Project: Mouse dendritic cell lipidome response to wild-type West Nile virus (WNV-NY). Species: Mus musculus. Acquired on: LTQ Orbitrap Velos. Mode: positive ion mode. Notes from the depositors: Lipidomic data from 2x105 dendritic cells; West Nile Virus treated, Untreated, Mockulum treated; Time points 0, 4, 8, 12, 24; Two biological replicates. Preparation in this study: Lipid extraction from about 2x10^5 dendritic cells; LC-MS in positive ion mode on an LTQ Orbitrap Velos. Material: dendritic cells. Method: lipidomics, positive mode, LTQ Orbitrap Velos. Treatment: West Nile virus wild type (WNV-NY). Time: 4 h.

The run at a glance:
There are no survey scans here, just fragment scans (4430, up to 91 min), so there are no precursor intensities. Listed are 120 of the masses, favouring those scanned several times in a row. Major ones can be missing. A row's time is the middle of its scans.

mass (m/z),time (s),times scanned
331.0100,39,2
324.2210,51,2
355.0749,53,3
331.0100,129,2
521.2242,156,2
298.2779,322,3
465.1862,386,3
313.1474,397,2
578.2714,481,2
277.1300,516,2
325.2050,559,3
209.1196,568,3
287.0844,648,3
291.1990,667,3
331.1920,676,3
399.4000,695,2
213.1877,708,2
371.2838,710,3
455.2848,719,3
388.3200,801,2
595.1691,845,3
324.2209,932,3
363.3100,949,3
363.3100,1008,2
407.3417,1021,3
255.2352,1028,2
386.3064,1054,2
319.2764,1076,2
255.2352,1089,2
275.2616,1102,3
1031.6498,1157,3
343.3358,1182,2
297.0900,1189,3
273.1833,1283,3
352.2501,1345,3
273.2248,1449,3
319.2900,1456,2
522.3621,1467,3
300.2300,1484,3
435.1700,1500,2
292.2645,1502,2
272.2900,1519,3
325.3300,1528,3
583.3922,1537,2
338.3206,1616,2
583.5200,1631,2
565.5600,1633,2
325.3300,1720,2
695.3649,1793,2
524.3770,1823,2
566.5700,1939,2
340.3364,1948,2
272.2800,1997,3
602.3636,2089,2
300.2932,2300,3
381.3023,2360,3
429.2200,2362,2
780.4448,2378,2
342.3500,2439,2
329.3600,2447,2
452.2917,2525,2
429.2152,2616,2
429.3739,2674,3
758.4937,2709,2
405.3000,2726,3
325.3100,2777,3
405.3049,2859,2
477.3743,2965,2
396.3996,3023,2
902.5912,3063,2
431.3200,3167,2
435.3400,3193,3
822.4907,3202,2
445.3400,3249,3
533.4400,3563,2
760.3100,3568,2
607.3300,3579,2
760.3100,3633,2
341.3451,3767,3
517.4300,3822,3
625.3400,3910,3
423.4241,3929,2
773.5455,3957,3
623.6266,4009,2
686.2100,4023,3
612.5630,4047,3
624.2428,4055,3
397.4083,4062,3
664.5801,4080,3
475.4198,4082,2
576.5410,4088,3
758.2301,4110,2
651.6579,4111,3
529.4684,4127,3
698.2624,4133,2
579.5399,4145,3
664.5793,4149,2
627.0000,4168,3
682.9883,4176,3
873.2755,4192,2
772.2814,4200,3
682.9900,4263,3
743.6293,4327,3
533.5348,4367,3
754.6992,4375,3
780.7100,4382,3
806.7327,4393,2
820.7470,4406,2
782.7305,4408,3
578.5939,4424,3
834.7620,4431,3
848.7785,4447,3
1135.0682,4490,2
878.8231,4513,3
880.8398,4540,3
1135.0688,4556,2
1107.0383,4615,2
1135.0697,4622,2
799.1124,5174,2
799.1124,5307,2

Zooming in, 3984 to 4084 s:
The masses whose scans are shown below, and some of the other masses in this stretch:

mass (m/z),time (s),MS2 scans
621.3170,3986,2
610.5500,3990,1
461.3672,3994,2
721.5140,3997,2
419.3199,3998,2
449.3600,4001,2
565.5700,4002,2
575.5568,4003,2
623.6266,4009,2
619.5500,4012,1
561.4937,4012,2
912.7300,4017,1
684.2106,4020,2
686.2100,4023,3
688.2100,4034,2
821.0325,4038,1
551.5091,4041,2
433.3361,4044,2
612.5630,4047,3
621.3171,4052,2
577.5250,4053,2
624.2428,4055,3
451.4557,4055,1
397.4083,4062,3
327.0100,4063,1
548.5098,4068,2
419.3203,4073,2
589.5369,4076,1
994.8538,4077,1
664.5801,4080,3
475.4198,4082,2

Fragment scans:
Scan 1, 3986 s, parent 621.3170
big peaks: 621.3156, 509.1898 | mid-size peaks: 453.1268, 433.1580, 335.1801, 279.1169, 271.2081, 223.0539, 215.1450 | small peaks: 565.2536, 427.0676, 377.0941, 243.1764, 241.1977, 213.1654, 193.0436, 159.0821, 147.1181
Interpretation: C33H51O7P2+; most likely C33H50O7P2 as [M+H]+. No structure assigned. Confidence 0.96. Likely class: Benzene and substituted derivatives.
Annotated peaks: 621.3156 = C33H51O7P2+ precursor; 565.2536 = C29H43O7P2+ (C4H8 lost); 509.1898 = C25H35O7P2+; 453.1268 = C21H27O7P2+; 433.1580 = C19H31O7P2+; 377.0941 = C15H23O7P2+; 335.1801 = C19H28O3P+; 279.1169 = C15H20O3P+; 271.2081 = C19H27O+; 243.1764 = C17H23O+; 241.1977 = C18H25+; 223.0539 = C11H12O3P+; 215.1450 = C15H19O+; 213.1654 = C16H21+; 159.0821 = C11H11O+; 147.1181 = C11H15+

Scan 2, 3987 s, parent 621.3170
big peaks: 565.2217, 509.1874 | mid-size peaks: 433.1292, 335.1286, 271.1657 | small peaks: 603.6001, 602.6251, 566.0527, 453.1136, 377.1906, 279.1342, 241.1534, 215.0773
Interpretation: Composition C33H51O7P2+; not identified further. A better scan would help confirm this.

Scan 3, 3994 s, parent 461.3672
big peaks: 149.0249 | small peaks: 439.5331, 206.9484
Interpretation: C29H49O4+; most likely C29H48O4 as [M+H]+. No structure assigned. Confidence 0.72.
Annotated peaks: 149.0249 = C8H5O3+
Chance of each structure for C29H48O4 [M+H]+: 1-O-decyl 2-O-undecyl benzene-1,2-dicarboxylate, CCCCCCCCCCCOC(=O)c1ccccc1C(=O)OCCCCCCCCCC: 0.32; 1-O-decyl 2-O-(9-methyldecyl) benzene-1,2-dicarboxylate, CCCCCCCCCCOC(=O)c1ccccc1C(=O)OCCCCCCCCC(C)C: 0.05; CCCCCCCCCCCCCCOC(=O)c1ccccc1C(=O)OC(C)CCC(C)C: 0.04; 2-O-(8-methylnonyl) 1-O-undecyl benzene-1,2-dicarboxylate, CCCCCCCCCCCOC(=O)c1ccccc1C(=O)OCCCCCCCC(C)C: 0.03; not listed: 0.56

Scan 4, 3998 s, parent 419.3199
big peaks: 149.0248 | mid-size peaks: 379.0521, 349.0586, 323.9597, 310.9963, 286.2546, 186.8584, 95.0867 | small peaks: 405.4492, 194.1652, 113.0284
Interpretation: Best ion formula, uncertain: C26H43O4+. Confidence 0.84. Likely class: Benzene and substituted derivatives.
Annotated peaks: 149.0248 = C8H5O3+; 95.0867 = C7H11+
Chance of each structure for C26H42O4 [M+H]+: Octyl decyl phthalate, CCCCCCCCCCOC(=O)c1ccccc1C(=O)OCCCCCCCC: 0.06; Diisononyl phthalate, CC(C)CCCCCCOC(=O)c1ccccc1C(=O)OCCCCCCC(C)C: 0.04; 1-O-dodecyl 2-O-(4-methylpentyl) benzene-1,2-dicarboxylate, CCCCCCCCCCCCOC(=O)c1ccccc1C(=O)OCCCC(C)C: 0.03; not listed: 0.87

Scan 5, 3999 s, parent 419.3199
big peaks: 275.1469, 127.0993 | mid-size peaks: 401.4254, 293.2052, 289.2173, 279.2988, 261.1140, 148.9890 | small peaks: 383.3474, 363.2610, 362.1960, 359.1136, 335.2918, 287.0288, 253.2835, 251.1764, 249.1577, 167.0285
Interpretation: Best ion formula, uncertain: C26H43O4+. A better scan would help confirm this. Much of the strong signal is not assigned to this ion.

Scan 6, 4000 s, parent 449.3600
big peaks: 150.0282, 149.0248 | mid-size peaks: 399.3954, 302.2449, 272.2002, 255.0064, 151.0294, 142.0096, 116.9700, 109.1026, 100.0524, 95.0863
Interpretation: Fragments with one fitting formula: 109.1026 C8H13+, 95.0863 C7H11+. Formula: undetermined. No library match.

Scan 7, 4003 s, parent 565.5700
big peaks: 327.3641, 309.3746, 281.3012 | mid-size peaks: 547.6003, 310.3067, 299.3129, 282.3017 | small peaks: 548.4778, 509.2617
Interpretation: Composition C36H73N2O2+; not identified further. A better scan would help confirm this. Much of the strong signal is not assigned to this ion.

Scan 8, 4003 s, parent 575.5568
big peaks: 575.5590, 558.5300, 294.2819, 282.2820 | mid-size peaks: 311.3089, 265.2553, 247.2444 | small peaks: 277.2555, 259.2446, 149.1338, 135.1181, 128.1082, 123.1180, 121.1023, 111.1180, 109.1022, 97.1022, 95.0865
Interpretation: Composition C37H71N2O2+; not identified further. Confidence 0.97.
Annotated peaks: 575.5590 = C37H71N2O2+ precursor; 558.5300 = C37H68NO2+ (NH3 lost); 311.3089 = C19H39N2O+; 294.2819 = C19H36NO+; 282.2820 = C18H36NO+; 277.2555 = C19H33O+; 265.2553 = C18H33O+; 247.2444 = C18H31+; 149.1338 = C11H17+; 135.1181 = C10H15+; 128.1082 = C7H14NO+; 123.1180 = C9H15+; 121.1023 = C9H13+; 111.1180 = C8H15+; 109.1022 = C8H13+; 97.1022 = C7H13+; 95.0865 = C7H11+

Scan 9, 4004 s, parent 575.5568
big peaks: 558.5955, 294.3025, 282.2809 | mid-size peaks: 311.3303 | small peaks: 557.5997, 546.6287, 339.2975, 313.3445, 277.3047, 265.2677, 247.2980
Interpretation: Composition C37H71N2O2+; not identified further. A better scan would help confirm this.

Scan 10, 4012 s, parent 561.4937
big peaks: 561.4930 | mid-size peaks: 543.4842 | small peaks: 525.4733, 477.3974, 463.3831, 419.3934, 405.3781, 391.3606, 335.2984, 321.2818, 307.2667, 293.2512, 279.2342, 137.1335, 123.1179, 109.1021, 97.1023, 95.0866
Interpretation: Best ion formula, uncertain: C36H65O4+. Confidence 0.69.
Annotated peaks: 561.4930 = C36H65O4+ precursor; 543.4842 = C36H63O3+ (H2O lost); 525.4733 = C36H61O2+ (2 H2O lost); 477.3974 = C30H53O4+ (C6H12 lost); 463.3831 = C29H51O4+ (C7H14 lost); 419.3934 = C28H51O2+; 405.3781 = C27H49O2+; 391.3606 = C26H47O2+; 335.2984 = C22H39O2+; 321.2818 = C21H37O2+; 307.2667 = C20H35O2+; 293.2512 = C19H33O2+; 279.2342 = C18H31O2+; 137.1335 = C10H17+; 123.1179 = C9H15+; 109.1021 = C8H13+; 97.1023 = C7H13+; 95.0866 = C7H11+

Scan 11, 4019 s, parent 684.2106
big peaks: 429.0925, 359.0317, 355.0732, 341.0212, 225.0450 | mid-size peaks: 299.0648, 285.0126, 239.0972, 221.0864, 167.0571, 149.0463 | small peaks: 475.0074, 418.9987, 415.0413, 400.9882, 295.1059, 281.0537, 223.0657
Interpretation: Reads as siloxane background ion. Confidence 0.95.

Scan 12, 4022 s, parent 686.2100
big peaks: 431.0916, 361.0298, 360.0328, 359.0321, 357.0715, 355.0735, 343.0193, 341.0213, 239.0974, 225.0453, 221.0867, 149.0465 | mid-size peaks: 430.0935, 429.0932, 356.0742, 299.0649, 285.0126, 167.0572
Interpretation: Reads as siloxane background ion. Confidence 0.95.

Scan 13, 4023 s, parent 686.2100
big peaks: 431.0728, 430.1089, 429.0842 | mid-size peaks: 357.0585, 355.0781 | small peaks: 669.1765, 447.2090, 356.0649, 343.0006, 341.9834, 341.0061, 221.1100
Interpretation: Reads as siloxane background ion. A better scan would help confirm this. Confidence 0.93.

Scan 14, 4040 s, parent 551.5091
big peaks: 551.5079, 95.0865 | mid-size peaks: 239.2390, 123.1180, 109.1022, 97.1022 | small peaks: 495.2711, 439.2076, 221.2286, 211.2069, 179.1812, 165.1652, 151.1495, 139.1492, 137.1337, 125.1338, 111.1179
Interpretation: Composition C35H67O4+; not identified further. Confidence 1.00. Likely class: Glycerolipids.
Annotated peaks: 551.5079 = C35H67O4+ precursor; 239.2390 = C16H31O+; 221.2286 = C16H29+; 165.1652 = C12H21+; 151.1495 = C11H19+; 137.1337 = C10H17+; 125.1338 = C9H17+; 123.1180 = C9H15+; 111.1179 = C8H15+; 109.1022 = C8H13+; 97.1022 = C7H13+; 95.0865 = C7H11+

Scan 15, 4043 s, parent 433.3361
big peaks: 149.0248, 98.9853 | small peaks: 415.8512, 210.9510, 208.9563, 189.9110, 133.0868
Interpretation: Best ion formula, uncertain: C27H45O4+. Confidence 0.58.
Annotated peaks: 149.0248 = C8H5O3+
Chance of each structure for C27H44O4 [M+H]+: 2-O-decyl 1-O-nonyl benzene-1,2-dicarboxylate, CCCCCCCCCCOC(=O)c1ccccc1C(=O)OCCCCCCCCC: 0.16; not listed: 0.84

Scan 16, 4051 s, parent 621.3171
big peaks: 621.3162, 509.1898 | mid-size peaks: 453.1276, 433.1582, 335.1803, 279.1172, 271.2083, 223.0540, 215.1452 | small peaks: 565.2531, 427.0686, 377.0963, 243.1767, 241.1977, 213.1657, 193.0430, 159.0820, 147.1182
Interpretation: C33H51O7P2+; most likely C33H50O7P2 as [M+H]+. No structure assigned. Confidence 0.96. Likely class: Benzene and substituted derivatives.
Annotated peaks: 621.3162 = C33H51O7P2+ precursor; 565.2531 = C29H43O7P2+ (C4H8 lost); 509.1898 = C25H35O7P2+; 453.1276 = C21H27O7P2+; 433.1582 = C19H31O7P2+; 377.0963 = C15H23O7P2+; 335.1803 = C19H28O3P+; 279.1172 = C15H20O3P+; 271.2083 = C19H27O+; 243.1767 = C17H23O+; 241.1977 = C18H25+; 223.0540 = C11H12O3P+; 215.1452 = C15H19O+; 213.1657 = C16H21+; 159.0820 = C11H11O+; 147.1182 = C11H15+

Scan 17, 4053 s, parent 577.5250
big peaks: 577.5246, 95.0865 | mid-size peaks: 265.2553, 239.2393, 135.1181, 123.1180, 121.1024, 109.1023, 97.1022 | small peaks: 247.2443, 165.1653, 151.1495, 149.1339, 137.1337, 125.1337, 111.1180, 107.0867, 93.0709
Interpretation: Composition C37H69O4+; not identified further. Confidence 1.00.
Annotated peaks: 577.5246 = C37H69O4+ precursor; 265.2553 = C18H33O+; 247.2443 = C18H31+; 239.2393 = C16H31O+; 165.1653 = C12H21+; 151.1495 = C11H19+; 149.1339 = C11H17+; 137.1337 = C10H17+; 135.1181 = C10H15+; 125.1337 = C9H17+; 123.1180 = C9H15+; 121.1024 = C9H13+; 111.1180 = C8H15+; 109.1023 = C8H13+; 107.0867 = C8H11+; 97.1022 = C7H13+; 95.0865 = C7H11+; 93.0709 = C7H9+

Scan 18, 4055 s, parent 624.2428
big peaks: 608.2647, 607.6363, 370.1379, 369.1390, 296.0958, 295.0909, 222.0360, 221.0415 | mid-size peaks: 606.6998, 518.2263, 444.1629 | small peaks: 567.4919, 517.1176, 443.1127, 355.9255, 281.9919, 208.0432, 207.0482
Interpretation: Reads as siloxane background ion. A better scan would help confirm this. Confidence 0.93.

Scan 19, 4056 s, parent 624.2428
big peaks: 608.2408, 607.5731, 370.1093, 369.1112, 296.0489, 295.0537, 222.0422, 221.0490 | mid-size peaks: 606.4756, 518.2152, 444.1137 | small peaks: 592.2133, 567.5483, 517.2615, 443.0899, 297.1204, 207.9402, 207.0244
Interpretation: Reads as siloxane background ion. A better scan would help confirm this. Confidence 0.93.

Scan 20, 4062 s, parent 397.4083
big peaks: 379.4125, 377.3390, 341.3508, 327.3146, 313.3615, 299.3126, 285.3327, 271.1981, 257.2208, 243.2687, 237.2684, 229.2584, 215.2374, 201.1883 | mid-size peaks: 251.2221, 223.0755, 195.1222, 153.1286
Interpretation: Best ion formula, uncertain: C26H53O2+. A better scan would help confirm this. Much of the strong signal is not assigned to this ion.

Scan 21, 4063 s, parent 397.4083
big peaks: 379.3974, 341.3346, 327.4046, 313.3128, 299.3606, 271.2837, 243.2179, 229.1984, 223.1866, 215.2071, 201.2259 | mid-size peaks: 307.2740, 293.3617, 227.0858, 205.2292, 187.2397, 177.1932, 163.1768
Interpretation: Best ion formula, uncertain: C26H53O2+. Much of the strong signal is not assigned to this ion.

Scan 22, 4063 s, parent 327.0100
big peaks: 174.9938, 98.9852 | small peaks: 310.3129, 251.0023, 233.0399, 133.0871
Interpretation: Best ion formula, uncertain: C9H19Cl3O4P+. Confidence 0.88. Likely class: Organic phosphoric acids and derivatives.

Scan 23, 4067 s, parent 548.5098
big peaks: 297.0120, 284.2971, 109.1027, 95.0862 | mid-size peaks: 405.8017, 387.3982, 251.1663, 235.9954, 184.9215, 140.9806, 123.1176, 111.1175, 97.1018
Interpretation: Fragments with one fitting formula: 123.1176 C9H15+, 111.1175 C8H15+, 109.1027 C8H13+, 97.1018 C7H13+, 95.0862 C7H11+. Formula: undetermined. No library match.

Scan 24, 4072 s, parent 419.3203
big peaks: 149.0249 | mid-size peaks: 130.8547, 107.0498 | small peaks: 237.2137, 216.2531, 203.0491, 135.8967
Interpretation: C26H43O4+; most likely C26H42O4 as [M+H]+. No structure assigned. Confidence 0.70.
Annotated peaks: 149.0249 = C8H5O3+; 107.0498 = C7H7O+
Chance of each structure for C26H42O4 [M+H]+: Diisononyl phthalate, CC(C)CCCCCCOC(=O)c1ccccc1C(=O)OCCCCCCC(C)C: 0.17; Octyl decyl phthalate, CCCCCCCCCCOC(=O)c1ccccc1C(=O)OCCCCCCCC: 0.04; 2-O-(5-methylhexyl) 1-O-undecyl benzene-1,2-dicarboxylate, CCCCCCCCCCCOC(=O)c1ccccc1C(=O)OCCCCC(C)C: 0.03; 1-O-dodecyl 2-O-(4-methylpentyl) benzene-1,2-dicarboxylate, CCCCCCCCCCCCOC(=O)c1ccccc1C(=O)OCCCC(C)C: 0.03; not listed: 0.73

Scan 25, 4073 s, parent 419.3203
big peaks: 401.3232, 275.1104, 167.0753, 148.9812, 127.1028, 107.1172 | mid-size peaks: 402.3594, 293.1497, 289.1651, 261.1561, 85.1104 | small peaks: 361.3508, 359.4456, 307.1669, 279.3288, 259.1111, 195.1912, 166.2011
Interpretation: Best ion formula, uncertain: C26H43O4+. A better scan would help confirm this. Much of the strong signal is not assigned to this ion.

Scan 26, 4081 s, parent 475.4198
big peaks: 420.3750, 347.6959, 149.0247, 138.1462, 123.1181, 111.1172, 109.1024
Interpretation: Best ion formula, uncertain: C31H55O3+.

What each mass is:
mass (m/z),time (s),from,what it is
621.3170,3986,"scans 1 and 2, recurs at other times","probably C33H50O7P2 [M+H]+ (perhaps background, or a peak's tail)"
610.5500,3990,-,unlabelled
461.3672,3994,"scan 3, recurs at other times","probably C29H48O4 [M+H]+ (perhaps background, or a peak's tail)"
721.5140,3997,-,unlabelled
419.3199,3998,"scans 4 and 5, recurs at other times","tentatively C26H43O4+ (perhaps background, or a peak's tail)"
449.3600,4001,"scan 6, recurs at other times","unlabelled (perhaps background, or a peak's tail)"
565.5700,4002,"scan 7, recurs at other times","probably C36H73N2O2+ (the spectrum may be mixed) (perhaps background, or a peak's tail)"
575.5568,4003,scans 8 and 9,C37H71N2O2+
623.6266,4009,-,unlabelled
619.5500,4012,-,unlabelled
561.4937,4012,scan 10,tentatively C36H65O4+
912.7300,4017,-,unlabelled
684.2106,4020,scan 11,probably a siloxane background ion
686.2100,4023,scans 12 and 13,probably a siloxane background ion
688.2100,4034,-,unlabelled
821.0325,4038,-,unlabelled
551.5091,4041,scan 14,C35H67O4+
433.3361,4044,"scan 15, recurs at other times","tentatively C27H45O4+ (perhaps background, or a peak's tail)"
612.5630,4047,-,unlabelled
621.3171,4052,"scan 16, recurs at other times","probably C33H50O7P2 [M+H]+ (perhaps background, or a peak's tail)"
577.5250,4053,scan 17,C37H69O4+
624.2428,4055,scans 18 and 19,probably a siloxane background ion
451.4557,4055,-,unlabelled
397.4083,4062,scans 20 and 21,tentatively C26H53O2+ (the spectrum may be mixed)
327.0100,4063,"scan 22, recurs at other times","tentatively C9H19Cl3O4P+ (perhaps background, or a peak's tail)"
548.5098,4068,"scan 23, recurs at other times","unlabelled (perhaps background, or a peak's tail)"
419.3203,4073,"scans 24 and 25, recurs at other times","probably C26H42O4 [M+H]+ (perhaps background, or a peak's tail)"
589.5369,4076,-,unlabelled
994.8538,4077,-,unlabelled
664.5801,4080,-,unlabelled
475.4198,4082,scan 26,tentatively C31H55O3+